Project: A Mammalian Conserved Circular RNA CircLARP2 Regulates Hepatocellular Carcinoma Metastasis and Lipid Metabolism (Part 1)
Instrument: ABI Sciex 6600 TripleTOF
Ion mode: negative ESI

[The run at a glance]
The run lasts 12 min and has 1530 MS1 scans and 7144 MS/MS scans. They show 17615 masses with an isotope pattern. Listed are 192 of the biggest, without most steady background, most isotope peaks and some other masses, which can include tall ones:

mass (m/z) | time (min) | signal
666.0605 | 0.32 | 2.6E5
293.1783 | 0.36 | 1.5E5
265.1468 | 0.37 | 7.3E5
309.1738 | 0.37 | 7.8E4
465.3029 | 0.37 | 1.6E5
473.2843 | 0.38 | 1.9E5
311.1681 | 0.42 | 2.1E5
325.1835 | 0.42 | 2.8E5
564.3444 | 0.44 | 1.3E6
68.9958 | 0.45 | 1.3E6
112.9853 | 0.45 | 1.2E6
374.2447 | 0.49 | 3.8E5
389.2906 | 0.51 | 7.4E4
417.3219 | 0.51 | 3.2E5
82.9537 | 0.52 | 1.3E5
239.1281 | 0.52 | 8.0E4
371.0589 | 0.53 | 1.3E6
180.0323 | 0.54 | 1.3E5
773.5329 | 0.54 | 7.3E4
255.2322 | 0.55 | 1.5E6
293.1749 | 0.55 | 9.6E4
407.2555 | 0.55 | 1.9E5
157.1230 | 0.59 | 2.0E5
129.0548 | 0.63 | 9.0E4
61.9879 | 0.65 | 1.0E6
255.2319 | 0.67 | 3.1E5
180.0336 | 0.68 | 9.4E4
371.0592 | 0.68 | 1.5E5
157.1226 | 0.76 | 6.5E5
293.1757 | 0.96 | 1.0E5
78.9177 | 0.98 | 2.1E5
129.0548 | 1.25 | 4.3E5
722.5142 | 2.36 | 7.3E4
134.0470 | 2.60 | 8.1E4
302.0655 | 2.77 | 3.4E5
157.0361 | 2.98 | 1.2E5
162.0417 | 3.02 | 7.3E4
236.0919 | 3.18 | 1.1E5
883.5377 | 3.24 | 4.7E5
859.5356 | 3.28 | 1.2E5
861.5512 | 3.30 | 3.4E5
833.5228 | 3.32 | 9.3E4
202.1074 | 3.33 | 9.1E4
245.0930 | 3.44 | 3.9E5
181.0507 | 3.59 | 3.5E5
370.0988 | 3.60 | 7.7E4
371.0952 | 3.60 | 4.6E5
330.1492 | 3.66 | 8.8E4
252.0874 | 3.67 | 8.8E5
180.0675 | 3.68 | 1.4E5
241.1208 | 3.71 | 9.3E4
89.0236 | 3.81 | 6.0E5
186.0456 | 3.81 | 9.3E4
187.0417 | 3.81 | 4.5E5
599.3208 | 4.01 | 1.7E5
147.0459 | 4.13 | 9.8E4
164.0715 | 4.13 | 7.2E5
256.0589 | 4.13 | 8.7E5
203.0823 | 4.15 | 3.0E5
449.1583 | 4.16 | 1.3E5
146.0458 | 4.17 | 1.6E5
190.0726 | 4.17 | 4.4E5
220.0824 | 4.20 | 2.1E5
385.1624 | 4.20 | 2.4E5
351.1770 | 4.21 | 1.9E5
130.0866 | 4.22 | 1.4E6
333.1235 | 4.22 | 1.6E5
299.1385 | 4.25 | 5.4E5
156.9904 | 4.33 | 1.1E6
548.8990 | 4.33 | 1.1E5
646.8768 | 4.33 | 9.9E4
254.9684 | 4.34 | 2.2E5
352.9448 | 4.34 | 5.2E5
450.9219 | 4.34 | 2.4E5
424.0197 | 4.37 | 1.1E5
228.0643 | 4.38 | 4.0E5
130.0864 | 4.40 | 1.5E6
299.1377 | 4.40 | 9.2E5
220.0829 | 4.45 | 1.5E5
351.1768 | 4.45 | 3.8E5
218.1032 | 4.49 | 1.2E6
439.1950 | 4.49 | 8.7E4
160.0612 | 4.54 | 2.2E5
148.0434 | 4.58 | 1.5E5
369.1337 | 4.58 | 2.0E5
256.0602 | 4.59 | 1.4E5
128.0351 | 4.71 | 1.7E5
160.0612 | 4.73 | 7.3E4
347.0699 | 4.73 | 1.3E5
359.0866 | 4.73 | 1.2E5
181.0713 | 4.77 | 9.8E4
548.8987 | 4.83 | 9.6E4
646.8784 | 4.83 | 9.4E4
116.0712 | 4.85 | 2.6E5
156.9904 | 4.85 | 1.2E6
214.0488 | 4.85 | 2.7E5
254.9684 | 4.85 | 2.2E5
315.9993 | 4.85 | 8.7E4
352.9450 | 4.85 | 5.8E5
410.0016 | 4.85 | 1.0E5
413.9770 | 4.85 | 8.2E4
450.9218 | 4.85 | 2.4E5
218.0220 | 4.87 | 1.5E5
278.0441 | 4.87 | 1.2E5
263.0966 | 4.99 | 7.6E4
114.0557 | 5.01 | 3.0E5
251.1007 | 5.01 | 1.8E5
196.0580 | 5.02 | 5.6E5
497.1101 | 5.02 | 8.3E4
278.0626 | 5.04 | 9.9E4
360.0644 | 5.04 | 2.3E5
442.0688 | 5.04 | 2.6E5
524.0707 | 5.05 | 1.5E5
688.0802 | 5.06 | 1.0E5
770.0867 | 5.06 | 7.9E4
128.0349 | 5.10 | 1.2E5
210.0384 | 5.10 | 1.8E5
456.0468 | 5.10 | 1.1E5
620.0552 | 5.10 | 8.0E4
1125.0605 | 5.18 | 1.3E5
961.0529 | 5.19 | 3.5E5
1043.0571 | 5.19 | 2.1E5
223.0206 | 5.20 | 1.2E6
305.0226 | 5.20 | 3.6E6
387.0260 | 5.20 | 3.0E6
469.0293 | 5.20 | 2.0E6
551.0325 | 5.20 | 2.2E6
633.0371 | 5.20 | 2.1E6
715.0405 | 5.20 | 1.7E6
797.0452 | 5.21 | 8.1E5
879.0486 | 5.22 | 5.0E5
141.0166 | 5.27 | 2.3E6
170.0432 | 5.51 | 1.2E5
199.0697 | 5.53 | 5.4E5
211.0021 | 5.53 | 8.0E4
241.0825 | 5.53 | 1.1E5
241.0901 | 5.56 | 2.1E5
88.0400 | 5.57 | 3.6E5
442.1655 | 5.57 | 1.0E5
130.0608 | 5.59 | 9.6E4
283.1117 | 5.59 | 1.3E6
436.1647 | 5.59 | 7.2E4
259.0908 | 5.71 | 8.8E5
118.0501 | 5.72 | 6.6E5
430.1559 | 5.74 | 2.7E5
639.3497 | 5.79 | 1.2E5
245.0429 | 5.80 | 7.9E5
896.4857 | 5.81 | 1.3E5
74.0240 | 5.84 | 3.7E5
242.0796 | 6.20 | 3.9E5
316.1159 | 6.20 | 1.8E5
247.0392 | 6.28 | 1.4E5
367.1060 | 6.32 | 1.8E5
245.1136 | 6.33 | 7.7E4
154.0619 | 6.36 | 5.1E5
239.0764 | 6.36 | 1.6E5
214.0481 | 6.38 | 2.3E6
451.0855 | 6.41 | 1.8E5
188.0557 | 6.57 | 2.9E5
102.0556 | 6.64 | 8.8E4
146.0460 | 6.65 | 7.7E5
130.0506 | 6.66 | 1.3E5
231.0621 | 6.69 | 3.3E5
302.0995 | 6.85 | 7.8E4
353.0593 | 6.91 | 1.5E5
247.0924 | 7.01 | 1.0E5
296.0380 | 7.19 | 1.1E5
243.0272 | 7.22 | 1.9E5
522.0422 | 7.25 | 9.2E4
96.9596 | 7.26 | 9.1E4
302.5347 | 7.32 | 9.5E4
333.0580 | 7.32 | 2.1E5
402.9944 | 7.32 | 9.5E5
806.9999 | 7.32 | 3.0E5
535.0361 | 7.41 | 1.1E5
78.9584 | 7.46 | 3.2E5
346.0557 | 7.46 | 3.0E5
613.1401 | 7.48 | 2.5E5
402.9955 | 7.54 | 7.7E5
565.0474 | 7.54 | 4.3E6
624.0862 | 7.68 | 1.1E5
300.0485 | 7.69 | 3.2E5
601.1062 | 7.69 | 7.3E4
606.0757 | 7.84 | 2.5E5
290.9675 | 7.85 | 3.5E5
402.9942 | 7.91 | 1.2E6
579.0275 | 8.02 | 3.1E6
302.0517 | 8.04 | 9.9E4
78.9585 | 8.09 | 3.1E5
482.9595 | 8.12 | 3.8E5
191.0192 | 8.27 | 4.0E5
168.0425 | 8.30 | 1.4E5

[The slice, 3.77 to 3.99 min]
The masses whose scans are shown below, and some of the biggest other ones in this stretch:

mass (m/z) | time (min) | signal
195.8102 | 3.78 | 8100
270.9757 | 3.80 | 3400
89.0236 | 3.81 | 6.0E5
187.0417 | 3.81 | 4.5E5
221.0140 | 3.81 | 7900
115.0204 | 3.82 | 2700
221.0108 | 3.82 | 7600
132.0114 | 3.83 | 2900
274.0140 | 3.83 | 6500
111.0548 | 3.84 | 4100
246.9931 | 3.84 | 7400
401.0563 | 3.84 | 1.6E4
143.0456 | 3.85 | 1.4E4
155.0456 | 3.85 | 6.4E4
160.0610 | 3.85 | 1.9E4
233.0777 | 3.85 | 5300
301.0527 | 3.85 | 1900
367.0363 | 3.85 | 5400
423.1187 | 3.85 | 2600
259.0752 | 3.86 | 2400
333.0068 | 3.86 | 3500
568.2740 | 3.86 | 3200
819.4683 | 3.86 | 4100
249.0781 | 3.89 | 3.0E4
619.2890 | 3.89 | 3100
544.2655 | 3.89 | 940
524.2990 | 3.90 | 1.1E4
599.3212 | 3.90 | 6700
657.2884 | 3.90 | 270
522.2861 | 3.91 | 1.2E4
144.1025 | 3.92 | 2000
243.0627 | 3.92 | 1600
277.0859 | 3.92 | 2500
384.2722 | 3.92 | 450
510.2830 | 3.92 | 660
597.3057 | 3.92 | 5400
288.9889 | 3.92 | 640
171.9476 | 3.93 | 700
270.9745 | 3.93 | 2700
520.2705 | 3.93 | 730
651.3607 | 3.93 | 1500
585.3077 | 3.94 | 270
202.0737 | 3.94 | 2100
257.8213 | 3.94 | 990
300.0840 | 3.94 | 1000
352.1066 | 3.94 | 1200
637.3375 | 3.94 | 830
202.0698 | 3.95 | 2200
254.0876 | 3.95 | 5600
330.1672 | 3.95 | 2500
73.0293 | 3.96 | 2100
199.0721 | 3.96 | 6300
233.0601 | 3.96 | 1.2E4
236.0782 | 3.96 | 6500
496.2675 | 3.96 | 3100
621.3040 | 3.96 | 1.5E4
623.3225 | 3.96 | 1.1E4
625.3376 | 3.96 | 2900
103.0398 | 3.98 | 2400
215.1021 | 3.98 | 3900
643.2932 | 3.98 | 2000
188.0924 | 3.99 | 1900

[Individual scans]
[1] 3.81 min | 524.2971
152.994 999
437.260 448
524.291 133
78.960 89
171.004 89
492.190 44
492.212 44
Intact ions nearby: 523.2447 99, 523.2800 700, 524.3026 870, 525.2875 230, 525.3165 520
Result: Tentative composition C24H47NO9P-. A better scan would help confirm this. Some main peaks are unassigned, so the spectrum may be mixed.

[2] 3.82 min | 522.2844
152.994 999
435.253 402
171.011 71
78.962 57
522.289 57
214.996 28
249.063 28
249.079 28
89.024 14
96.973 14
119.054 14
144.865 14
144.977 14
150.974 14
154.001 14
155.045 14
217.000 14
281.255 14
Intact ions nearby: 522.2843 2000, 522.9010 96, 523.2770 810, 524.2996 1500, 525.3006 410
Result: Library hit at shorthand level: LPS 18:1 | C24H46NO9P | [M-H]-. Class: lysophosphatidylserine.
Peak formulas, by exact mass:
- 435.253 = C21H40O7P- (loss of C3H5NO2)
- 522.289 = C24H45NO9P- (precursor)

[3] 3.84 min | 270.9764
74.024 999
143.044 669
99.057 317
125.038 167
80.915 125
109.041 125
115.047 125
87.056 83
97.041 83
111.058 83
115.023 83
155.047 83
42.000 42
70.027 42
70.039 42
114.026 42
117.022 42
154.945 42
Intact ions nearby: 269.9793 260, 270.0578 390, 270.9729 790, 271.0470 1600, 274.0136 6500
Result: Formula: undetermined. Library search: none.

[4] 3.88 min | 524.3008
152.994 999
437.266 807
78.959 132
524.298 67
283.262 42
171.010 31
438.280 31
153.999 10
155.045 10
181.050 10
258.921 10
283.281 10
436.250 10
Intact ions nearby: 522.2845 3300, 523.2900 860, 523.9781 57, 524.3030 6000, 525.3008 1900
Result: LPS 18:0, C24H48NO9P, [M-H]- (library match). Class: lysophosphatidylserine.
Peak formulas, by exact mass:
- 78.959 = O3P-
- 283.262 = C18H35O2-
- 437.266 = C21H42O7P- (loss of C3H5NO2)
- 524.298 = C24H47NO9P- (precursor)

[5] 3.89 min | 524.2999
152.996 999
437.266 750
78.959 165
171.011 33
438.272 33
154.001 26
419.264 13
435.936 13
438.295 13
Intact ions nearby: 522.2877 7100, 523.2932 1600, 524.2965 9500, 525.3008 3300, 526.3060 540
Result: Likely the lipid LPS 18:0 (C24H48NO9P, [M-H]-). Estimated probability 0.86.
Peak formulas, by exact mass:
- 78.959 = O3P-
- 152.996 = C3H6O5P-
- 437.266 = C21H42O7P- (loss of C3H5NO2)

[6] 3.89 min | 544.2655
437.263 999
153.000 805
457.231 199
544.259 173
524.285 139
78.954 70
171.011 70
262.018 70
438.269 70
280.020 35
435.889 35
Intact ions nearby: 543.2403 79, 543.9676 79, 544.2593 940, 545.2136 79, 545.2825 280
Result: The ion is C24H44NNaO9P-. Another ion of the same compound would help confirm this.

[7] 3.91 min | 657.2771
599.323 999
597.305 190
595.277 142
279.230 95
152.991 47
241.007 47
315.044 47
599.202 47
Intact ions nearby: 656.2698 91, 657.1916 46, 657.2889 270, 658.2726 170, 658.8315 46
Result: Tentative composition C29H51ClO12P-. Another ion of the same compound would help confirm this. Some main peaks are unassigned, so the spectrum may be mixed.

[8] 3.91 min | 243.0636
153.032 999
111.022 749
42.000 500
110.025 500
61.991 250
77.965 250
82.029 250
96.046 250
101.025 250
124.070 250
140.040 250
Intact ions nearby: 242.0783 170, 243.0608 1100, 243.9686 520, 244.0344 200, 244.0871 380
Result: Tentative composition C9H11N2O6-. Some main peaks are unassigned, so the spectrum may be mixed.

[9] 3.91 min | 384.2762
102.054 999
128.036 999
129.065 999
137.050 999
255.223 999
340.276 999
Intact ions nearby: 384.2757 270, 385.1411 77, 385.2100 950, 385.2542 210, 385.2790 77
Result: Tentative composition C21H38NO5-. The spectrum may be mixed.

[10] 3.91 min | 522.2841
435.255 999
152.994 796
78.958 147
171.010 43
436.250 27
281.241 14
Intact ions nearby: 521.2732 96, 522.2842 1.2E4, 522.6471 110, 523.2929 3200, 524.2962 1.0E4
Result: The ion is C24H45NO9P-.

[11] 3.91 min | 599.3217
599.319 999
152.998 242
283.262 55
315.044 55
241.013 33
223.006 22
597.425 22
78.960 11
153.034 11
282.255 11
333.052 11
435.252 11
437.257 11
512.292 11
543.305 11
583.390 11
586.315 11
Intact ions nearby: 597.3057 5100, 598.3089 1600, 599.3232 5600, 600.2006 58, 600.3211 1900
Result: LPI 18:0, C27H53O12P, [M-H]-; lysophosphatidylinositol by its class-specific fragments. The spectrum gives chain length, not branching or attachment site.
Peak formulas, by exact mass:
- 283.262 = C18H35O2-
- 435.252 = C21H40O7P-
- 437.257 = C24H37O7-
- 599.319 = C27H52O12P- (precursor)

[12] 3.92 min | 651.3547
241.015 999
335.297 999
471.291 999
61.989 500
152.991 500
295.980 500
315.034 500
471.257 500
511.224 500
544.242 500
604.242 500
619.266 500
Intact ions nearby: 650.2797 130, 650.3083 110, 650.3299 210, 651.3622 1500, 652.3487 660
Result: Tentative composition C31H56O12P-. Estimated probability 0.43.
Peak formulas, by exact mass:
- 335.297 = C22H39O2-
- 471.257 = C24H39O9-
- 471.291 = C25H44O6P-

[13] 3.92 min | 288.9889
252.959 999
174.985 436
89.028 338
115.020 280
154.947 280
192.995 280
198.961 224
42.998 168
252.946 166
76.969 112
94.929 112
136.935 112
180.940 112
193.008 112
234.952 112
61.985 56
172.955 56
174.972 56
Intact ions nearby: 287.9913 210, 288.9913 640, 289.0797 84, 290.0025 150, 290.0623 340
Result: Reads as inorganic or metal-containing ion. Estimated probability 0.80.

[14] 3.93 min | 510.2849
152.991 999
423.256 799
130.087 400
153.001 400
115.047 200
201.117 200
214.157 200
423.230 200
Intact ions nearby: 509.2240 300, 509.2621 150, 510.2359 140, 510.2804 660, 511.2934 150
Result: Tentatively the lipid LPS 17:0 (C23H46NO9P, [M-H]-). Estimated probability 0.65.
Peak formulas, by exact mass:
- 130.087 = C6H12NO2-
- 201.117 = C13H15NO-•

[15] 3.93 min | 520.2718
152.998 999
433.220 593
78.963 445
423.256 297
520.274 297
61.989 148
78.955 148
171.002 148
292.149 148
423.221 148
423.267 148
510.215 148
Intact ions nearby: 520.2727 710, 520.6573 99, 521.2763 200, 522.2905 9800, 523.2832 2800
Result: The ion is C24H43NO9P-. A better scan would help confirm this.

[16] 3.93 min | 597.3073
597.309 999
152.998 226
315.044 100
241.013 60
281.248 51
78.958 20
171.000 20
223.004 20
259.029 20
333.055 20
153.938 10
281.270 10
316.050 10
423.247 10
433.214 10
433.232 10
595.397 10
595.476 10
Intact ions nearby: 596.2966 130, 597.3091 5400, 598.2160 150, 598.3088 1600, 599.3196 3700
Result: lysophosphatidylinositol; LPI 18:1; C27H51O12P; [M-H]-.
Peak formulas, by exact mass:
- 78.958 = O3P-
- 281.248 = C18H33O2-
- 433.214 = C24H34O5P-
- 597.309 = C27H50O12P- (precursor)

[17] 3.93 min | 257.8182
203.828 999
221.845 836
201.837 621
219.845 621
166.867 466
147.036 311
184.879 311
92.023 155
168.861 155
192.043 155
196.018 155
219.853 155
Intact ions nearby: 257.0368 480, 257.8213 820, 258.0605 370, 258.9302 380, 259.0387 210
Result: Reads as inorganic or metal-containing ion. Estimated probability 0.80.

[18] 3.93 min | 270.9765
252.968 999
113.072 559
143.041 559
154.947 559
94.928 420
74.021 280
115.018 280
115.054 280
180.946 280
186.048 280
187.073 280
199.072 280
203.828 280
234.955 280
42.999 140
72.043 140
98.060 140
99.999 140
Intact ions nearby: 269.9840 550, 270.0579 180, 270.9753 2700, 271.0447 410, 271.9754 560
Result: Precursor loses 2 H2O to 234.955. Formula: undetermined. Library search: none.

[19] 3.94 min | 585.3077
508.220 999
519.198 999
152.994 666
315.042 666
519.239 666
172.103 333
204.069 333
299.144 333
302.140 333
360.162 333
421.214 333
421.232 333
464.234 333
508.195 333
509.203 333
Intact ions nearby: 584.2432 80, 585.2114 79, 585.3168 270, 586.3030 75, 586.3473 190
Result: Tentative composition C26H50O12P-. A better scan would help confirm this.

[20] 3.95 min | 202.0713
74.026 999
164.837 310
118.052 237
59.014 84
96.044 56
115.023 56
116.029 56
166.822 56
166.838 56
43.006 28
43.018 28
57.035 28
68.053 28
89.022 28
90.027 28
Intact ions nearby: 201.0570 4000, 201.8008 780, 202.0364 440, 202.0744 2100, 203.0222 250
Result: Tentative composition C8H12NO5-. Estimated probability 0.59.
Peak formulas, by exact mass:
- 59.014 = C2H3O2-
- 74.026 = C2H4NO2-
- 96.044 = C5H6NO-
- 118.052 = C4H8NO3- (loss of C4H4O2)

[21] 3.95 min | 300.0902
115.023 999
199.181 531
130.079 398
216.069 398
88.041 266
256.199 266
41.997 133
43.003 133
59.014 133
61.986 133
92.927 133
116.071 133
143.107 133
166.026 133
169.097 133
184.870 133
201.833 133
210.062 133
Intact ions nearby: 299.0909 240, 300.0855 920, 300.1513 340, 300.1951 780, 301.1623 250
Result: Low-mass fragments fit 116.071 C5H10NO2-, 88.041 C3H6NO2-, 59.014 C2H3O2-. Formula: undetermined. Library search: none.

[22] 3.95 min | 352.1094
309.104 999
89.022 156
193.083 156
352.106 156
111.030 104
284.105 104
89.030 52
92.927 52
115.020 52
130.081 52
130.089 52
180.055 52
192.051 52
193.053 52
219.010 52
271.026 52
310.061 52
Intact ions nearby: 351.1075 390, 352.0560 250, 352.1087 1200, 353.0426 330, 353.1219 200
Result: Precursor loses HNCO to 309.104. Formula: undetermined. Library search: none.

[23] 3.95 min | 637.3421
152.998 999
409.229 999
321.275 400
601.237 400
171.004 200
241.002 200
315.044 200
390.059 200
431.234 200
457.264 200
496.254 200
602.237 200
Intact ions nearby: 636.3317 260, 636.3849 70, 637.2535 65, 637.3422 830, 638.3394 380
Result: Tentative composition C30H54O12P-. A better scan would help confirm this.

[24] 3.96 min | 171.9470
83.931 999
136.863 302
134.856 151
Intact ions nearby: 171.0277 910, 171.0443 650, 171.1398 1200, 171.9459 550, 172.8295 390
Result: Reads as inorganic or metal-containing ion. A better scan would help confirm this. Estimated probability 0.78. The spectrum may be mixed.

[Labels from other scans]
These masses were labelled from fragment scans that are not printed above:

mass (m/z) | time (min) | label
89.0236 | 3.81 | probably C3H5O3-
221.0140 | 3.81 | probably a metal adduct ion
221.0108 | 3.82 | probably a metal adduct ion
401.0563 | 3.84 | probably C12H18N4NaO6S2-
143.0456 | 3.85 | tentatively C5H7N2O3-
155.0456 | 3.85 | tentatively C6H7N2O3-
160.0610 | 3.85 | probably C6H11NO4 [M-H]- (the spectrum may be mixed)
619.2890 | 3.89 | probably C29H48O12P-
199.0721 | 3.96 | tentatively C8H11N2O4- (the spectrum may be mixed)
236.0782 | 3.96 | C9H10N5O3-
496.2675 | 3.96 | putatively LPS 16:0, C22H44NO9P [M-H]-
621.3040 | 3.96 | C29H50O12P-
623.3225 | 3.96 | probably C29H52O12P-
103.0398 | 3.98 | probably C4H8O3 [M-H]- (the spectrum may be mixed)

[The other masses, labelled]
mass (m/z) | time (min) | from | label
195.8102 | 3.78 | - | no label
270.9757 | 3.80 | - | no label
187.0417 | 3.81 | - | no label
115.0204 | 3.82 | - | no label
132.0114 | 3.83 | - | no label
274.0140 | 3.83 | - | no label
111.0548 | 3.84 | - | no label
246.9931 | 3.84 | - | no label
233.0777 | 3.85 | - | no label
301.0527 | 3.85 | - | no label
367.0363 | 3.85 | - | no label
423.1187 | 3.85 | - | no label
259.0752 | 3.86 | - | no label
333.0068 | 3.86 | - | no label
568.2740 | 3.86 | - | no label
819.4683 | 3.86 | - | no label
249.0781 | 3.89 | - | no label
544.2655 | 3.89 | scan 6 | probably C24H44NNaO9P-
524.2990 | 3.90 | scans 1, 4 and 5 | putatively LPS 18:0, C24H48NO9P [M-H]-
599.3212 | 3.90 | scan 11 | LPI 18:0, C27H53O12P [M-H]-
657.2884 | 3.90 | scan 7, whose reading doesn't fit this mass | no label
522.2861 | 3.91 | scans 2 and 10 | putatively LPS 18:1, C24H46NO9P [M-H]-
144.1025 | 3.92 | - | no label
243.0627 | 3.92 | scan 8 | tentatively C9H11N2O6- (the spectrum may be mixed)
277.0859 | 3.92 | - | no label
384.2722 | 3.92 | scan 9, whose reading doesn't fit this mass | no label
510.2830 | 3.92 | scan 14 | tentatively LPS 17:0, C23H46NO9P [M-H]-
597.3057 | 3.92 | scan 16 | LPI 18:1, C27H51O12P [M-H]-
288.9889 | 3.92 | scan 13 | probably an inorganic or metal-containing ion
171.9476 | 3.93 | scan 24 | probably an inorganic or metal-containing ion
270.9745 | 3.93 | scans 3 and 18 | no label
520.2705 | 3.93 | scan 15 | probably C24H43NO9P-
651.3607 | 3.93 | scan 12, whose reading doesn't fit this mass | no label
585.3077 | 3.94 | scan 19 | tentatively C26H50O12P-
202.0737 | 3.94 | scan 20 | tentatively C8H12NO5-
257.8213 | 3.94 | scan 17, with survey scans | probably an isotope peak of 255.8253
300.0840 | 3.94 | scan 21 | no label
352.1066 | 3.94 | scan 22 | no label
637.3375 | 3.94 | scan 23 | tentatively C30H54O12P-
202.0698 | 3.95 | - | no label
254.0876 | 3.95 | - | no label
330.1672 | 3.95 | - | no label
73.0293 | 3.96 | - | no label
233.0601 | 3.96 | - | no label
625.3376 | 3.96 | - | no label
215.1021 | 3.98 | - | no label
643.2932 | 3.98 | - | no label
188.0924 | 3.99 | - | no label